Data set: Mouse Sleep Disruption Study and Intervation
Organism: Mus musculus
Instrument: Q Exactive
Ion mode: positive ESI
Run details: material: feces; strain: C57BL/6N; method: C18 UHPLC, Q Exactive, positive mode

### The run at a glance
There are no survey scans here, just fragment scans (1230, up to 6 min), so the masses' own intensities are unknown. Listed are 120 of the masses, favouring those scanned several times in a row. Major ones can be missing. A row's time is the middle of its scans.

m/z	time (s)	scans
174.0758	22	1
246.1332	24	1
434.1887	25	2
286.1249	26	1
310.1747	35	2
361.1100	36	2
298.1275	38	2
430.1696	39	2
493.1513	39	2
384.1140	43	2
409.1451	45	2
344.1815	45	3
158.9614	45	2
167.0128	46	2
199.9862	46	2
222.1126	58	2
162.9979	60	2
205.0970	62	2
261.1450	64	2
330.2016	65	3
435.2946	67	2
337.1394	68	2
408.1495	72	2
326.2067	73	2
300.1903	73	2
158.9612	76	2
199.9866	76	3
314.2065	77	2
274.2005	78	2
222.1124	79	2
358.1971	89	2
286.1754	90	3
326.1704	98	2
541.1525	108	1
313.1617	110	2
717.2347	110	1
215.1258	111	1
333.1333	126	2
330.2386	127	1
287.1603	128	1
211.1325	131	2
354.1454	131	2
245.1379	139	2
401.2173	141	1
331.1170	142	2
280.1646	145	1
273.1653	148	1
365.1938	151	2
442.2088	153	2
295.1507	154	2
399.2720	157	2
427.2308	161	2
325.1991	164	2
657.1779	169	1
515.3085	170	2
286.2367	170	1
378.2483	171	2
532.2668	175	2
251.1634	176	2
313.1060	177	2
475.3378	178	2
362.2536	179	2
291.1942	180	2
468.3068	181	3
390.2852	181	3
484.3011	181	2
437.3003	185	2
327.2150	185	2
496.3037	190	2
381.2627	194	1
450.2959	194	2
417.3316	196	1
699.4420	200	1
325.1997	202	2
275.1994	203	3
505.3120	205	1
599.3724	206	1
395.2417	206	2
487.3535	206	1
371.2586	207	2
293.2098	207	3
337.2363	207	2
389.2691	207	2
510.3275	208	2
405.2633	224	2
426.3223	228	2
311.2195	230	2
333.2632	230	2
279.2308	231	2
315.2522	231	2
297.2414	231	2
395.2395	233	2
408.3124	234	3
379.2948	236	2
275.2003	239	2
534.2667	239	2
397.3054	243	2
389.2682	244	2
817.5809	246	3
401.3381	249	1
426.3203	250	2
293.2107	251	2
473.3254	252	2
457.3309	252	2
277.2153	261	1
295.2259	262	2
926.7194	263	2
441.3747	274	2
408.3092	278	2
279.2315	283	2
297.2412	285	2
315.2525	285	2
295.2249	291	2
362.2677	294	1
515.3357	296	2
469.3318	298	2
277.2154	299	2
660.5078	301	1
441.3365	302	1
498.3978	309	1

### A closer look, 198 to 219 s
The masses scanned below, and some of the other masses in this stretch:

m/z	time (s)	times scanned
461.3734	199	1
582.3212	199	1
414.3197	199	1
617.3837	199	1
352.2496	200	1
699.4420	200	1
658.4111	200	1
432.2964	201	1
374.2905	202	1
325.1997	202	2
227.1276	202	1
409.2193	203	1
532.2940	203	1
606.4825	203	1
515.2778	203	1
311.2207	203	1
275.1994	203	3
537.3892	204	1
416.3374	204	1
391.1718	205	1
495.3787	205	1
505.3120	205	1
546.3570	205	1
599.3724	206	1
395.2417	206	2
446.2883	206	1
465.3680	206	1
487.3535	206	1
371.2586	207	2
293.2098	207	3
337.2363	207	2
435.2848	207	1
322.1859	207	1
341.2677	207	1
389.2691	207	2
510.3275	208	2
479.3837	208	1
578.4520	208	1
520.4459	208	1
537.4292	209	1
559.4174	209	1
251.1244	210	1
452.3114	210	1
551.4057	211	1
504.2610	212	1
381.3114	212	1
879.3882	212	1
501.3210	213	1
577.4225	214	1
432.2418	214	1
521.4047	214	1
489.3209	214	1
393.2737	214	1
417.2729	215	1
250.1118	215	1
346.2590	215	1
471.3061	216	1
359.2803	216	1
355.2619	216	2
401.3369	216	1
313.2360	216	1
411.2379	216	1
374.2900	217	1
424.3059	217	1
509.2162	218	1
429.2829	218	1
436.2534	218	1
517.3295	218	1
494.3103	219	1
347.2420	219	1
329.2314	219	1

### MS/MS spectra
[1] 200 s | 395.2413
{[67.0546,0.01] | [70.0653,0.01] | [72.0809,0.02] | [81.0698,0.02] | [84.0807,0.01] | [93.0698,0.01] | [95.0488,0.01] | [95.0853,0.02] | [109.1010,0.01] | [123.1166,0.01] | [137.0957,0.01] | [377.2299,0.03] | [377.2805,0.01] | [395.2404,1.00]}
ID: Losses from the precursor: H2O to 377.2299. By mass alone: 123.1166 C9H15+, 109.1010 C8H13+, 95.0853 C7H11+, 93.0698 C7H9+, 84.0807 C5H10N+, 81.0698 C6H9+, 72.0809 C4H10N+, 70.0653 C4H8N+, 67.0546 C5H7+. Formula candidates: C17H36ClN4O4+, score 0.09; C21H32N4NaO2+, score 0.08.

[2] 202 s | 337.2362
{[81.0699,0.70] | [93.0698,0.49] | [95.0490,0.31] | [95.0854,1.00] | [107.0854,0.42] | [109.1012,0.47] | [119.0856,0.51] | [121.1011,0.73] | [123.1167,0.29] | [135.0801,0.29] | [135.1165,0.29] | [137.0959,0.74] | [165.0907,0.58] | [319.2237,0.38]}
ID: By mass alone: 135.1165 C10H15+, 123.1167 C9H15+, 119.0856 C9H11+, 109.1012 C8H13+, 107.0854 C8H11+, 95.0854 C7H11+, 93.0698 C7H9+, 81.0699 C6H9+.

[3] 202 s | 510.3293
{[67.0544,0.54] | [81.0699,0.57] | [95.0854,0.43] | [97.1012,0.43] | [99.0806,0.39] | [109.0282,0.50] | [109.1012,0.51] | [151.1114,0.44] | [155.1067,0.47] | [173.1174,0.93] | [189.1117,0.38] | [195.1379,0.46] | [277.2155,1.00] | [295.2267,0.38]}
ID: Ion C24H48NO10+, likely [M+NH4]+ of C24H44O10; structure open.
Peaks:
67.0544: C5H7+
81.0699: C6H9+
95.0854: C7H11+
97.1012: C7H13+
99.0806: C6H11O+
109.0282: C6H5O2+
109.1012: C8H13+
151.1114: C10H15O+
155.1067: C9H15O2+
173.1174: C9H17O3+
189.1117: C9H17O4+
195.1379: C12H19O2+
277.2155: C18H29O2+

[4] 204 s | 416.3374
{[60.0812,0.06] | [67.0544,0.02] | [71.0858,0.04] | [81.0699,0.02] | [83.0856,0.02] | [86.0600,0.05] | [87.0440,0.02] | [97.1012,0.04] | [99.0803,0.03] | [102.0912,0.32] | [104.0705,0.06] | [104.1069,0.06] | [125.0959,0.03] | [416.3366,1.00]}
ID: Best ion formula, uncertain: C23H46NO5+.
Peaks:
60.0812: C3H10N+
67.0544: C5H7+
71.0858: C5H11+
81.0699: C6H9+
83.0856: C6H11+
86.0600: C4H8NO+
87.0440: C4H7O2+
97.1012: C7H13+
99.0803: C6H11O+
102.0912: C5H12NO+
104.0705: C4H10NO2+
104.1069: C5H14NO+
125.0959: C8H13O+
416.3366: C23H46NO5+ (precursor)

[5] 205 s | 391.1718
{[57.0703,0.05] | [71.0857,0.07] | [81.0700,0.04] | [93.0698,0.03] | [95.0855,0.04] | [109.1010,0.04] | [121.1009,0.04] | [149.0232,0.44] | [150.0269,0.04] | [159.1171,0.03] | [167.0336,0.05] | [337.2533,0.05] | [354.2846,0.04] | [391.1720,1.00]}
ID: Ion C19H28NaO7+, likely [M+Na]+ of C19H28O7; structure open. Another ion of the same compound would help confirm this.
Peaks:
57.0703: C4H9+
71.0857: C5H11+
81.0700: C6H9+
93.0698: C7H9+
95.0855: C7H11+
109.1010: C8H13+
149.0232: C8H5O3+
159.1171: C12H15+
167.0336: C8H7O4+
391.1720: C19H28NaO7+ (precursor)

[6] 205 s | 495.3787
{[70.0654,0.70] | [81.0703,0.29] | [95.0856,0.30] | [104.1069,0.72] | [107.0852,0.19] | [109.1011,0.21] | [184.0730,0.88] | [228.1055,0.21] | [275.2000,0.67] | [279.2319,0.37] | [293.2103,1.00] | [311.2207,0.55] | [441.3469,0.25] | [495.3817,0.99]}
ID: Losses from the precursor: 3 H2O to 441.3469. By mass alone: 109.1011 C8H13+, 107.0852 C8H11+, 104.1069 C5H14NO+, 95.0856 C7H11+, 81.0703 C6H9+, 70.0654 C4H8N+.

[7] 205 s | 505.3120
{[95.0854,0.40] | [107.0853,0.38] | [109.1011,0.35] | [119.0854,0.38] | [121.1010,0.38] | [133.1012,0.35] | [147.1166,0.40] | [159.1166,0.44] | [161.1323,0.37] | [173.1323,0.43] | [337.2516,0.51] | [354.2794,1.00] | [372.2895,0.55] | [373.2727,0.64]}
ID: Ion C29H45O7+, likely [M+H]+ of C29H44O7; structure open. This scan alone may not settle the call.
Peaks:
95.0854: C7H11+
107.0853: C8H11+
109.1011: C8H13+
119.0854: C9H11+
133.1012: C10H13+
147.1166: C11H15+
159.1166: C12H15+
161.1323: C12H17+
173.1323: C13H17+
337.2516: C24H33O+
373.2727: C24H37O3+

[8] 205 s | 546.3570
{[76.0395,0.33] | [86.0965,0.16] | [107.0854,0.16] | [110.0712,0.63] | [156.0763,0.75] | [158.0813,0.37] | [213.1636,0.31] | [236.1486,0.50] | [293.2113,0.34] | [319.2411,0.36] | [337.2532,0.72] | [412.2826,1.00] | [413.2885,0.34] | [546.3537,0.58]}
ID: By mass alone: 158.0813 C7H12NO3+, 156.0763 C6H10N3O2+, 107.0854 C8H11+, 86.0965 C5H12N+, 76.0395 C2H6NO2+.

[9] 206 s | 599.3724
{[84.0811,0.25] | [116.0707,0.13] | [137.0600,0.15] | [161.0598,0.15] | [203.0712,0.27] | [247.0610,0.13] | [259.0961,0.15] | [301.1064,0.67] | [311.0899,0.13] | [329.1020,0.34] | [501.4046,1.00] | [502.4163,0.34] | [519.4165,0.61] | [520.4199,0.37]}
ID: Losses from the precursor: SO3 to 519.4165. By mass alone: 116.0707 C5H10NO2+, 84.0811 C5H10N+.

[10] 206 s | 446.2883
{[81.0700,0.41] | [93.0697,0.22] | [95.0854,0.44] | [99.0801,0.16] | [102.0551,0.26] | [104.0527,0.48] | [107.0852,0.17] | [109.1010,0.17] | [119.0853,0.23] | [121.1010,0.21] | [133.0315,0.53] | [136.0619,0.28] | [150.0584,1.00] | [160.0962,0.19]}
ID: By mass alone: 119.0853 C9H11+, 109.1010 C8H13+, 107.0852 C8H11+, 102.0551 C4H8NO2+, 95.0854 C7H11+, 93.0697 C7H9+, 81.0700 C6H9+.

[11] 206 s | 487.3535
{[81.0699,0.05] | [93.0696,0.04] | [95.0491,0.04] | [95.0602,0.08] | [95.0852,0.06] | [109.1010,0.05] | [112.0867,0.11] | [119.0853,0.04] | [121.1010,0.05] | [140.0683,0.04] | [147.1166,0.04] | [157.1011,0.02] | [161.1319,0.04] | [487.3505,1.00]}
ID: By mass alone: 161.1319 C12H17+, 157.1011 C12H13+, 147.1166 C11H15+, 119.0853 C9H11+, 112.0867 C5H10N3+, 109.1010 C8H13+, 95.0852 C7H11+, 95.0602 C5H7N2+, 93.0696 C7H9+, 81.0699 C6H9+.

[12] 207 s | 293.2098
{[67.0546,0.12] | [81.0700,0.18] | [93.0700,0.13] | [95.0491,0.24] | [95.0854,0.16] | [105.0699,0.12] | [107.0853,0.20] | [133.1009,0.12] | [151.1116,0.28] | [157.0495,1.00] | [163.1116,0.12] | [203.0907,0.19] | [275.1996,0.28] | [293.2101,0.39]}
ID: The ion is C18H29O3+. This scan alone may not settle the call.
Peaks:
67.0546: C5H7+
81.0700: C6H9+
93.0700: C7H9+
95.0491: C6H7O+
95.0854: C7H11+
105.0699: C8H9+
107.0853: C8H11+
133.1009: C10H13+
151.1116: C10H15O+
163.1116: C11H15O+
275.1996: C18H27O2+
293.2101: C18H29O3+ (precursor)

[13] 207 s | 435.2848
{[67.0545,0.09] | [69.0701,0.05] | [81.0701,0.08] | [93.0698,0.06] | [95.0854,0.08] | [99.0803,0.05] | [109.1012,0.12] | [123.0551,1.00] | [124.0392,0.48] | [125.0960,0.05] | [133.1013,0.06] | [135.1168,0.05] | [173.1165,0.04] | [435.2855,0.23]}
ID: Best ion formula, uncertain: C24H39N2O5+. This scan alone may not settle the call.
Peaks:
67.0545: C5H7+
69.0701: C5H9+
81.0701: C6H9+
93.0698: C7H9+
95.0854: C7H11+
99.0803: C6H11O+
109.1012: C8H13+
123.0551: C6H7N2O+
124.0392: C6H6NO2+
125.0960: C8H13O+
133.1013: C10H13+
135.1168: C10H15+
173.1165: C9H17O3+
435.2855: C24H39N2O5+ (precursor)

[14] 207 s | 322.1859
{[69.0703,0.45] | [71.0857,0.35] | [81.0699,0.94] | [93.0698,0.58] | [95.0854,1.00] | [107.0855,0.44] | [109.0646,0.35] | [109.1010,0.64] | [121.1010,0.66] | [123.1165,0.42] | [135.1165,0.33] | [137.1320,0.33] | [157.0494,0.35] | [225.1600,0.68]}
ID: Best ion formula, uncertain: C14H28NO7+.
Peaks:
69.0703: C5H9+
71.0857: C5H11+
81.0699: C6H9+
93.0698: C7H9+
95.0854: C7H11+
107.0855: C8H11+
109.0646: C7H9O+
109.1010: C8H13+
123.1165: C9H15+
135.1165: C10H15+
137.1320: C10H17+
157.0494: C7H9O4+

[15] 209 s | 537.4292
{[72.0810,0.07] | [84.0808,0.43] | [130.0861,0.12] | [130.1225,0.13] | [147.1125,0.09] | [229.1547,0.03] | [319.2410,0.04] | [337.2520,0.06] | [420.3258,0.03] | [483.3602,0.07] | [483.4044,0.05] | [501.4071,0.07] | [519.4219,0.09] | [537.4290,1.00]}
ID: Losses from the precursor: 2 H2O to 501.4071. By mass alone: 147.1125 C6H15N2O2+, 84.0808 C5H10N+, 72.0810 C4H10N+.

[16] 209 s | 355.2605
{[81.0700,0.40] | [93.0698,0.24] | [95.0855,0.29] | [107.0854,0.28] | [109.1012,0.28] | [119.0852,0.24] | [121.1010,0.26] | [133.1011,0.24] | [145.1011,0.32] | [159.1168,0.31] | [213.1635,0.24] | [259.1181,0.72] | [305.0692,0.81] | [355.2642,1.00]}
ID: Best ion formula, uncertain: C24H35O2+.
Peaks:
81.0700: C6H9+
93.0698: C7H9+
95.0855: C7H11+
107.0854: C8H11+
109.1012: C8H13+
119.0852: C9H11+
133.1011: C10H13+
145.1011: C11H13+
159.1168: C12H15+
213.1635: C16H21+
355.2642: C24H35O2+ (precursor)

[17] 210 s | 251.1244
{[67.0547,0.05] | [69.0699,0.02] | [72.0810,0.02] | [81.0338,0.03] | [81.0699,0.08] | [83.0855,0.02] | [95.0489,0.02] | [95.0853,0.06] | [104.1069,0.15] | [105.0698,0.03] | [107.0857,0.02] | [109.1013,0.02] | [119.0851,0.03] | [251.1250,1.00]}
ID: Best ion formula, uncertain: C12H20NaO4+. Another ion of the same compound would help confirm this.
Peaks:
67.0547: C5H7+
69.0699: C5H9+
81.0338: C5H5O+
81.0699: C6H9+
83.0855: C6H11+
95.0489: C6H7O+
95.0853: C7H11+
105.0698: C8H9+
107.0857: C8H11+
109.1013: C8H13+
119.0851: C9H11+
251.1250: C12H20NaO4+ (precursor)

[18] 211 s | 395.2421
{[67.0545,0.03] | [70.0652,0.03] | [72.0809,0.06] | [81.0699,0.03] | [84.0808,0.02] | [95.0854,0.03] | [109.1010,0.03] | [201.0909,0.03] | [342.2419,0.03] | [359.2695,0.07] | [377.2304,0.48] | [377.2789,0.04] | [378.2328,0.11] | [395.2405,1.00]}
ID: Best ion formula, uncertain: C20H36NaO6+. This scan alone may not settle the call.
Peaks:
67.0545: C5H7+
81.0699: C6H9+
95.0854: C7H11+
109.1010: C8H13+
201.0909: C13H13O2+
377.2304: C20H34NaO5+
395.2405: C20H36NaO6+ (precursor)

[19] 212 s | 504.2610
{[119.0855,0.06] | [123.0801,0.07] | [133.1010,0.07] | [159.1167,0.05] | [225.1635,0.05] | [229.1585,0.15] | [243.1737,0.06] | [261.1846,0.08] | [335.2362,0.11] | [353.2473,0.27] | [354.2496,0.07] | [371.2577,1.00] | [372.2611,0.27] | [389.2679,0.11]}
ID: The ion is C24H42NO8S+. Some main peaks are unassigned, so the spectrum may be mixed.

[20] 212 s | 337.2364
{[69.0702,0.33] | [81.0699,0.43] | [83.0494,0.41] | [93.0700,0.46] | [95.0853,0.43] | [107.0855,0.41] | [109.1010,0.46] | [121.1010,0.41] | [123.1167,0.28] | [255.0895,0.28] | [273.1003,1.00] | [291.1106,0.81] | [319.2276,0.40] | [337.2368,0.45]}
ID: Ion C20H33O4+, likely [M+H]+ of C20H32O4; structure open.
Peaks:
69.0702: C5H9+
81.0699: C6H9+
83.0494: C5H7O+
93.0700: C7H9+
95.0853: C7H11+
107.0855: C8H11+
109.1010: C8H13+
123.1167: C9H15+
319.2276: C20H31O3+
337.2368: C20H33O4+ (precursor)

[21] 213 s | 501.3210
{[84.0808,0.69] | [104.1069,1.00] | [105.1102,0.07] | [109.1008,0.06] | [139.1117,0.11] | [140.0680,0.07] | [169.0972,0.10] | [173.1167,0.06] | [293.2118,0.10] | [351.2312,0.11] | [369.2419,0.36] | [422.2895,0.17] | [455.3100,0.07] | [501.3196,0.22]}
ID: By mass alone: 139.1117 C9H15O+, 109.1008 C8H13+, 104.1069 C5H14NO+, 84.0808 C5H10N+.

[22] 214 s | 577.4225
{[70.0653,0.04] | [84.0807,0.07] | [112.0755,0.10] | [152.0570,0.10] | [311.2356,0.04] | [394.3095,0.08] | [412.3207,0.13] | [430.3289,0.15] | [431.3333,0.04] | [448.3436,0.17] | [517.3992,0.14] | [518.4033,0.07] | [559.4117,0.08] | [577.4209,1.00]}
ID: Losses from the precursor: H2O to 559.4117. By mass alone: 84.0807 C5H10N+, 70.0653 C4H8N+.

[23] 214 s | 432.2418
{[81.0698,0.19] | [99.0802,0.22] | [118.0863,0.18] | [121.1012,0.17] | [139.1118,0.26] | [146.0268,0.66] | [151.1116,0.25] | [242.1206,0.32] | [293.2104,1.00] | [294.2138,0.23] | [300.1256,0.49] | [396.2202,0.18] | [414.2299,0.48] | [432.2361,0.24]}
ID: Best ion formula, uncertain: C21H38NO6S+. This scan alone may not settle the call.
Peaks:
81.0698: C6H9+
99.0802: C6H11O+
118.0863: C5H12NO2+
139.1118: C9H15O+
146.0268: C5H8NO2S+
151.1116: C10H15O+
242.1206: C12H20NO2S+
293.2104: C18H29O3+
300.1256: C14H22NO4S+
396.2202: C21H34NO4S+
414.2299: C21H36NO5S+
432.2361: C21H38NO6S+ (precursor)

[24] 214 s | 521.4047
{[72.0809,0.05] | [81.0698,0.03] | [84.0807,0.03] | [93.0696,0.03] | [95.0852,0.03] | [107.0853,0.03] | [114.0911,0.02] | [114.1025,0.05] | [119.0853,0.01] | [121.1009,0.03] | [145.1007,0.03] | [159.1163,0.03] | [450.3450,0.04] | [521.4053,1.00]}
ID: Best ion formula, uncertain: C29H53N4O4+.
Peaks:
72.0809: C4H10N+
81.0698: C6H9+
84.0807: C5H10N+
93.0696: C7H9+
95.0852: C7H11+
107.0853: C8H11+
114.0911: C6H12NO+
114.1025: C5H12N3+
119.0853: C9H11+
145.1007: C11H13+
159.1163: C12H15+
521.4053: C29H53N4O4+ (precursor)

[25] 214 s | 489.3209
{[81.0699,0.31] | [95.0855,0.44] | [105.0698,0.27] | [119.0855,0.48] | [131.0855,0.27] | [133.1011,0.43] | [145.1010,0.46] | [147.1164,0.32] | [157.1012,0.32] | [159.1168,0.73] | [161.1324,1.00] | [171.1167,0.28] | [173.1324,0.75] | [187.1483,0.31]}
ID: Ion C29H45O6+, likely [M+H]+ of C29H44O6; structure open. Likely class: Prenol lipids.
Structure candidates for C29H44O6 [M+H]+, most likely first:
CC1(C)CCC2(C(=O)O)CCC3=C(CCC4C3(C)CCC3C4(C)CC(O)C(O)C3(C)C(=O)O)C2C1 0.29
not listed 0.71
Peaks:
81.0699: C6H9+
95.0855: C7H11+
105.0698: C8H9+
119.0855: C9H11+
131.0855: C10H11+
133.1011: C10H13+
145.1010: C11H13+
147.1164: C11H15+
157.1012: C12H13+
159.1168: C12H15+
161.1324: C12H17+
171.1167: C13H15+
173.1324: C13H17+
187.1483: C14H19+

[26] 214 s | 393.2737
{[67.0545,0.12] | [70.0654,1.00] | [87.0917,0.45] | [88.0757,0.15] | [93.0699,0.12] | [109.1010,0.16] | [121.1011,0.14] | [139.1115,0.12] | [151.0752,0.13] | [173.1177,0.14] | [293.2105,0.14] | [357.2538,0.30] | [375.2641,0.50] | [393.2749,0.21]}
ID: The ion is C22H37N2O4+.
Peaks:
67.0545: C5H7+
70.0654: C4H8N+
87.0917: C4H11N2+
88.0757: C4H10NO+
93.0699: C7H9+
109.1010: C8H13+
139.1115: C9H15O+
151.0752: C9H11O2+
173.1177: C9H17O3+
293.2105: C18H29O3+
357.2538: C22H33N2O2+
375.2641: C22H35N2O3+
393.2749: C22H37N2O4+ (precursor)

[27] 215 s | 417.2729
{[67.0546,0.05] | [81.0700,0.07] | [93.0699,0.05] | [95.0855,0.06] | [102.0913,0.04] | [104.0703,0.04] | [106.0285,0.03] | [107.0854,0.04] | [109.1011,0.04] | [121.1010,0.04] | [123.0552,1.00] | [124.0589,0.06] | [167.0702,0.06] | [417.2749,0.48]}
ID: Best ion formula, uncertain: C22H38N2NaO4+. Another ion of the same compound would help confirm this.
Peaks:
67.0546: C5H7+
81.0700: C6H9+
93.0699: C7H9+
95.0855: C7H11+
102.0913: C5H12NO+
104.0703: C4H10NO2+
107.0854: C8H11+
109.1011: C8H13+
123.0552: C6H7N2O+
167.0702: C9H11O3+
417.2749: C22H38N2NaO4+ (precursor)

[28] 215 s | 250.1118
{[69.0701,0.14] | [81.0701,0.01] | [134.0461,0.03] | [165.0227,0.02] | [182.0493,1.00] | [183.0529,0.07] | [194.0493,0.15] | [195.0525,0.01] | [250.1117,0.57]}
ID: [M+H]+ of C11H15N5S; best candidate, uncertain: N-(3-methylbut-2-enyl)-2-methylsulfanyl-7H-purin-6-amine, CSc1nc(NCC=C(C)C)c2[nH]cnc2n1.
Structure candidates for C11H15N5S [M+H]+, most likely first:
N-(3-methylbut-2-enyl)-2-methylsulfanyl-7H-purin-6-amine, CSc1nc(NCC=C(C)C)c2[nH]cnc2n1 0.62
not listed 0.38
Peaks:
69.0701: C5H9+
182.0493: C6H8N5S+
194.0493: C7H8N5S+
250.1117: C11H16N5S+ (precursor)

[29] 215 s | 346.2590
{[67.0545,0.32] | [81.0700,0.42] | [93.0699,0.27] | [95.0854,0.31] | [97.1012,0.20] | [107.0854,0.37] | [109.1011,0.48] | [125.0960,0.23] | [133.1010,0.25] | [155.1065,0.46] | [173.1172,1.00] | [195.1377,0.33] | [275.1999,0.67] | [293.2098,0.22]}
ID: Ion C18H36NO5+, likely [M+NH4]+ of C18H32O5; structure open. Likely class: Fatty Acyls.
Peaks:
67.0545: C5H7+
81.0700: C6H9+
93.0699: C7H9+
95.0854: C7H11+
97.1012: C7H13+
107.0854: C8H11+
109.1011: C8H13+
125.0960: C8H13O+
133.1010: C10H13+
155.1065: C9H15O2+
173.1172: C9H17O3+
275.1999: C18H27O2+
293.2098: C18H29O3+

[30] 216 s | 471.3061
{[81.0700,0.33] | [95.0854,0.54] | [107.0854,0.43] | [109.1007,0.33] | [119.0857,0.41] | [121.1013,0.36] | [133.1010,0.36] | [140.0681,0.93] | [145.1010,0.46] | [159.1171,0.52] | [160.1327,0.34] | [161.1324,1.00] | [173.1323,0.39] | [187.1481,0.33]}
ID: Best ion formula, uncertain: C24H43N2O7+. Another ion of the same compound would help confirm this.
Peaks:
81.0700: C6H9+
95.0854: C7H11+
107.0854: C8H11+
109.1007: C8H13+
119.0857: C9H11+
133.1010: C10H13+
145.1010: C11H13+
159.1171: C12H15+
160.1327: C8H18NO2+
161.1324: C12H17+
173.1323: C13H17+
187.1481: C14H19+

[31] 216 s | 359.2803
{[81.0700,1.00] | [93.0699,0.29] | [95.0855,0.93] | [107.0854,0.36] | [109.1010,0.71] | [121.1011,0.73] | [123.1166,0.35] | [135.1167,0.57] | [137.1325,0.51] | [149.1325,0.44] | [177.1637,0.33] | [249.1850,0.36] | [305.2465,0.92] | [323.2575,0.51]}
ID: Ion C20H39O5+, likely [M+H]+ of C20H38O5; structure open.
Peaks:
81.0700: C6H9+
93.0699: C7H9+
95.0855: C7H11+
107.0854: C8H11+
109.1010: C8H13+
123.1166: C9H15+
135.1167: C10H15+
137.1325: C10H17+
149.1325: C11H17+
177.1637: C13H21+
305.2465: C20H33O2+
323.2575: C20H35O3+

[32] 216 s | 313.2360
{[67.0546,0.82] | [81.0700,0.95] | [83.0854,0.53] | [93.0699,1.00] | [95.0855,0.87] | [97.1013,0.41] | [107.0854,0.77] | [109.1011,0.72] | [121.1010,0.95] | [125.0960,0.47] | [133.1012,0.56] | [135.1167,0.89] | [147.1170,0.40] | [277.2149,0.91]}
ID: The ion is C18H33O4+.
Peaks:
67.0546: C5H7+
81.0700: C6H9+
83.0854: C6H11+
93.0699: C7H9+
95.0855: C7H11+
97.1013: C7H13+
107.0854: C8H11+
109.1011: C8H13+
125.0960: C8H13O+
133.1012: C10H13+
135.1167: C10H15+
147.1170: C11H15+
277.2149: C18H29O2+

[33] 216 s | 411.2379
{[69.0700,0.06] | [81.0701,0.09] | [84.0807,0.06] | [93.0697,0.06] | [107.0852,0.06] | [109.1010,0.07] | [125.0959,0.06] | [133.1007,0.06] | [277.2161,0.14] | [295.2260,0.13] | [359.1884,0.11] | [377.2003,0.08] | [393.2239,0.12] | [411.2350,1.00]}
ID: By mass alone: 133.1007 C10H13+, 109.1010 C8H13+, 107.0852 C8H11+, 93.0697 C7H9+, 84.0807 C5H10N+, 81.0701 C6H9+, 69.0700 C5H9+.

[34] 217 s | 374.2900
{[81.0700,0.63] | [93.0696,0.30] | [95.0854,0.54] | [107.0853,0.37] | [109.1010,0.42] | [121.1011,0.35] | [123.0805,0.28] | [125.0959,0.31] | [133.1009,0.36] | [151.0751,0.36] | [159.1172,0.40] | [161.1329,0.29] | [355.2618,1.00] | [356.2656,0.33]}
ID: Best ion formula, uncertain: C20H40NO5+. This scan alone may not settle the call.
Peaks:
81.0700: C6H9+
93.0696: C7H9+
95.0854: C7H11+
107.0853: C8H11+
109.1010: C8H13+
123.0805: C8H11O+
125.0959: C8H13O+
133.1009: C10H13+
151.0751: C9H11O2+
159.1172: C12H15+
161.1329: C12H17+

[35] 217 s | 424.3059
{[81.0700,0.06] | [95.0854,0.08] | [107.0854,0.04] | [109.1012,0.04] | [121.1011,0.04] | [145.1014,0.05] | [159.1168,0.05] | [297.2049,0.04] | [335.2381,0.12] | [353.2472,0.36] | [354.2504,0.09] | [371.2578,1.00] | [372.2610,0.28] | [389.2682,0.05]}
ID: Likely 3-Dehydrocholic acid, CC(CCC(=O)O)C1CCC2C3C(O)CC4CC(=O)CCC4(C)C3CC(O)C12C or a close isomer (C24H38O5, [M+NH4]+). Likely class: Steroids and steroid derivatives.
Structure candidates for C24H38O5 [M+NH4]+, most likely first:
3-Dehydrocholic acid, CC(CCC(=O)O)C1CCC2C3C(O)CC4CC(=O)CCC4(C)C3CC(O)C12C 0.38
not listed 0.62
Peaks:
81.0700: C6H9+
95.0854: C7H11+
109.1012: C8H13+
145.1014: C11H13+
159.1168: C12H15+
335.2381: C24H31O+
353.2472: C24H33O2+
371.2578: C24H35O3+
389.2682: C24H37O4+

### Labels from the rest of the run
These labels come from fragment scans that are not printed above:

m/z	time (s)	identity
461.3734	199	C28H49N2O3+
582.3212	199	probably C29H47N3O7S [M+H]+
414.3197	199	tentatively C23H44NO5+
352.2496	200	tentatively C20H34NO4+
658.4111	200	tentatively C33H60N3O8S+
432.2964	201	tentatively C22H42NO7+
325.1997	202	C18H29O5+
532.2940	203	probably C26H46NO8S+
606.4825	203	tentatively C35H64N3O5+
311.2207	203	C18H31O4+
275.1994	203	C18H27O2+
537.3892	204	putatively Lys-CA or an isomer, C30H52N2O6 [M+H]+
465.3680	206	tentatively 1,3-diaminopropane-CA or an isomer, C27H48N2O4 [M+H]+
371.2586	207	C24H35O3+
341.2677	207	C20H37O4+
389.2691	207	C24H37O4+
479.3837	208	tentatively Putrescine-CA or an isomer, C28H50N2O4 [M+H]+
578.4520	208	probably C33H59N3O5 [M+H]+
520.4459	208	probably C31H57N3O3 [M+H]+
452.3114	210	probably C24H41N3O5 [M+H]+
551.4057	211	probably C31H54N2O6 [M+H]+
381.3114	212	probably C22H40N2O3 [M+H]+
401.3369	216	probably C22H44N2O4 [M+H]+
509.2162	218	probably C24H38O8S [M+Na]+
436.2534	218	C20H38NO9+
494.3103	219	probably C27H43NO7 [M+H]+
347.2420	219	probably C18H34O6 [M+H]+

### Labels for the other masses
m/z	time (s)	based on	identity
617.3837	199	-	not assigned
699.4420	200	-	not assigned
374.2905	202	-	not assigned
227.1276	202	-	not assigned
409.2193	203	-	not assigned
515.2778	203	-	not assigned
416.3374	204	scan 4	tentatively C23H46NO5+
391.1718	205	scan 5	probably C19H28O7 [M+Na]+
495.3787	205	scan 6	not assigned
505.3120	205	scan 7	probably C29H44O7 [M+H]+
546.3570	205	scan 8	not assigned
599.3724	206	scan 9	not assigned
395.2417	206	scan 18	tentatively C20H36NaO6+
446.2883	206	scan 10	not assigned
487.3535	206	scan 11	not assigned
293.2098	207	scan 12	probably C18H29O3+
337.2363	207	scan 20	probably C20H32O4 [M+H]+
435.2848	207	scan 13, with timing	probably [M+H-NH3]+ of the molecule that gives 452.3114 (C24H41N3O5)
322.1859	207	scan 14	tentatively C14H28NO7+
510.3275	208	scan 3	probably C24H44O10 [M+NH4]+
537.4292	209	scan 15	not assigned
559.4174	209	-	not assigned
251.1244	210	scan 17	tentatively C12H20NaO4+
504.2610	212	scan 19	probably C24H42NO8S+ (the spectrum may be mixed)
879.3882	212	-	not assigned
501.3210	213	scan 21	not assigned
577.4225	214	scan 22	not assigned
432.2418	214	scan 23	tentatively C21H38NO6S+
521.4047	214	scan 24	tentatively C29H53N4O4+
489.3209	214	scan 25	probably C29H44O6 [M+H]+
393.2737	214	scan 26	C22H37N2O4+
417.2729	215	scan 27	tentatively C22H38N2NaO4+
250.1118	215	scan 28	tentatively N-(3-methylbut-2-enyl)-2-methylsulfanyl-7H-purin-6-amine, C11H15N5S [M+H]+
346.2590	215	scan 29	probably C18H32O5 [M+NH4]+
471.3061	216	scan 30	tentatively C24H43N2O7+
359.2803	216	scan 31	probably C20H38O5 [M+H]+
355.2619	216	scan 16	tentatively C24H35O2+
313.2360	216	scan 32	C18H33O4+
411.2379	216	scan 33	not assigned
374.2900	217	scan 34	tentatively C20H40NO5+
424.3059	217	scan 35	likely 3-Dehydrocholic acid or an isomer, C24H38O5 [M+NH4]+
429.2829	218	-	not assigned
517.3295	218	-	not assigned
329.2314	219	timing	probably [M+H-H2O]+ of the molecule that gives 347.2420 (C18H34O6)

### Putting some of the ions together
- At 210 s, 2 masses probably come from one molecule, C24H41N3O5: 452.3114 [M+H]+ and 435.2848 [M+H-NH3]+.
- At 219 s, 2 masses probably come from one molecule, C18H34O6: 347.2420 [M+H]+ and 329.2314 [M+H-H2O]+.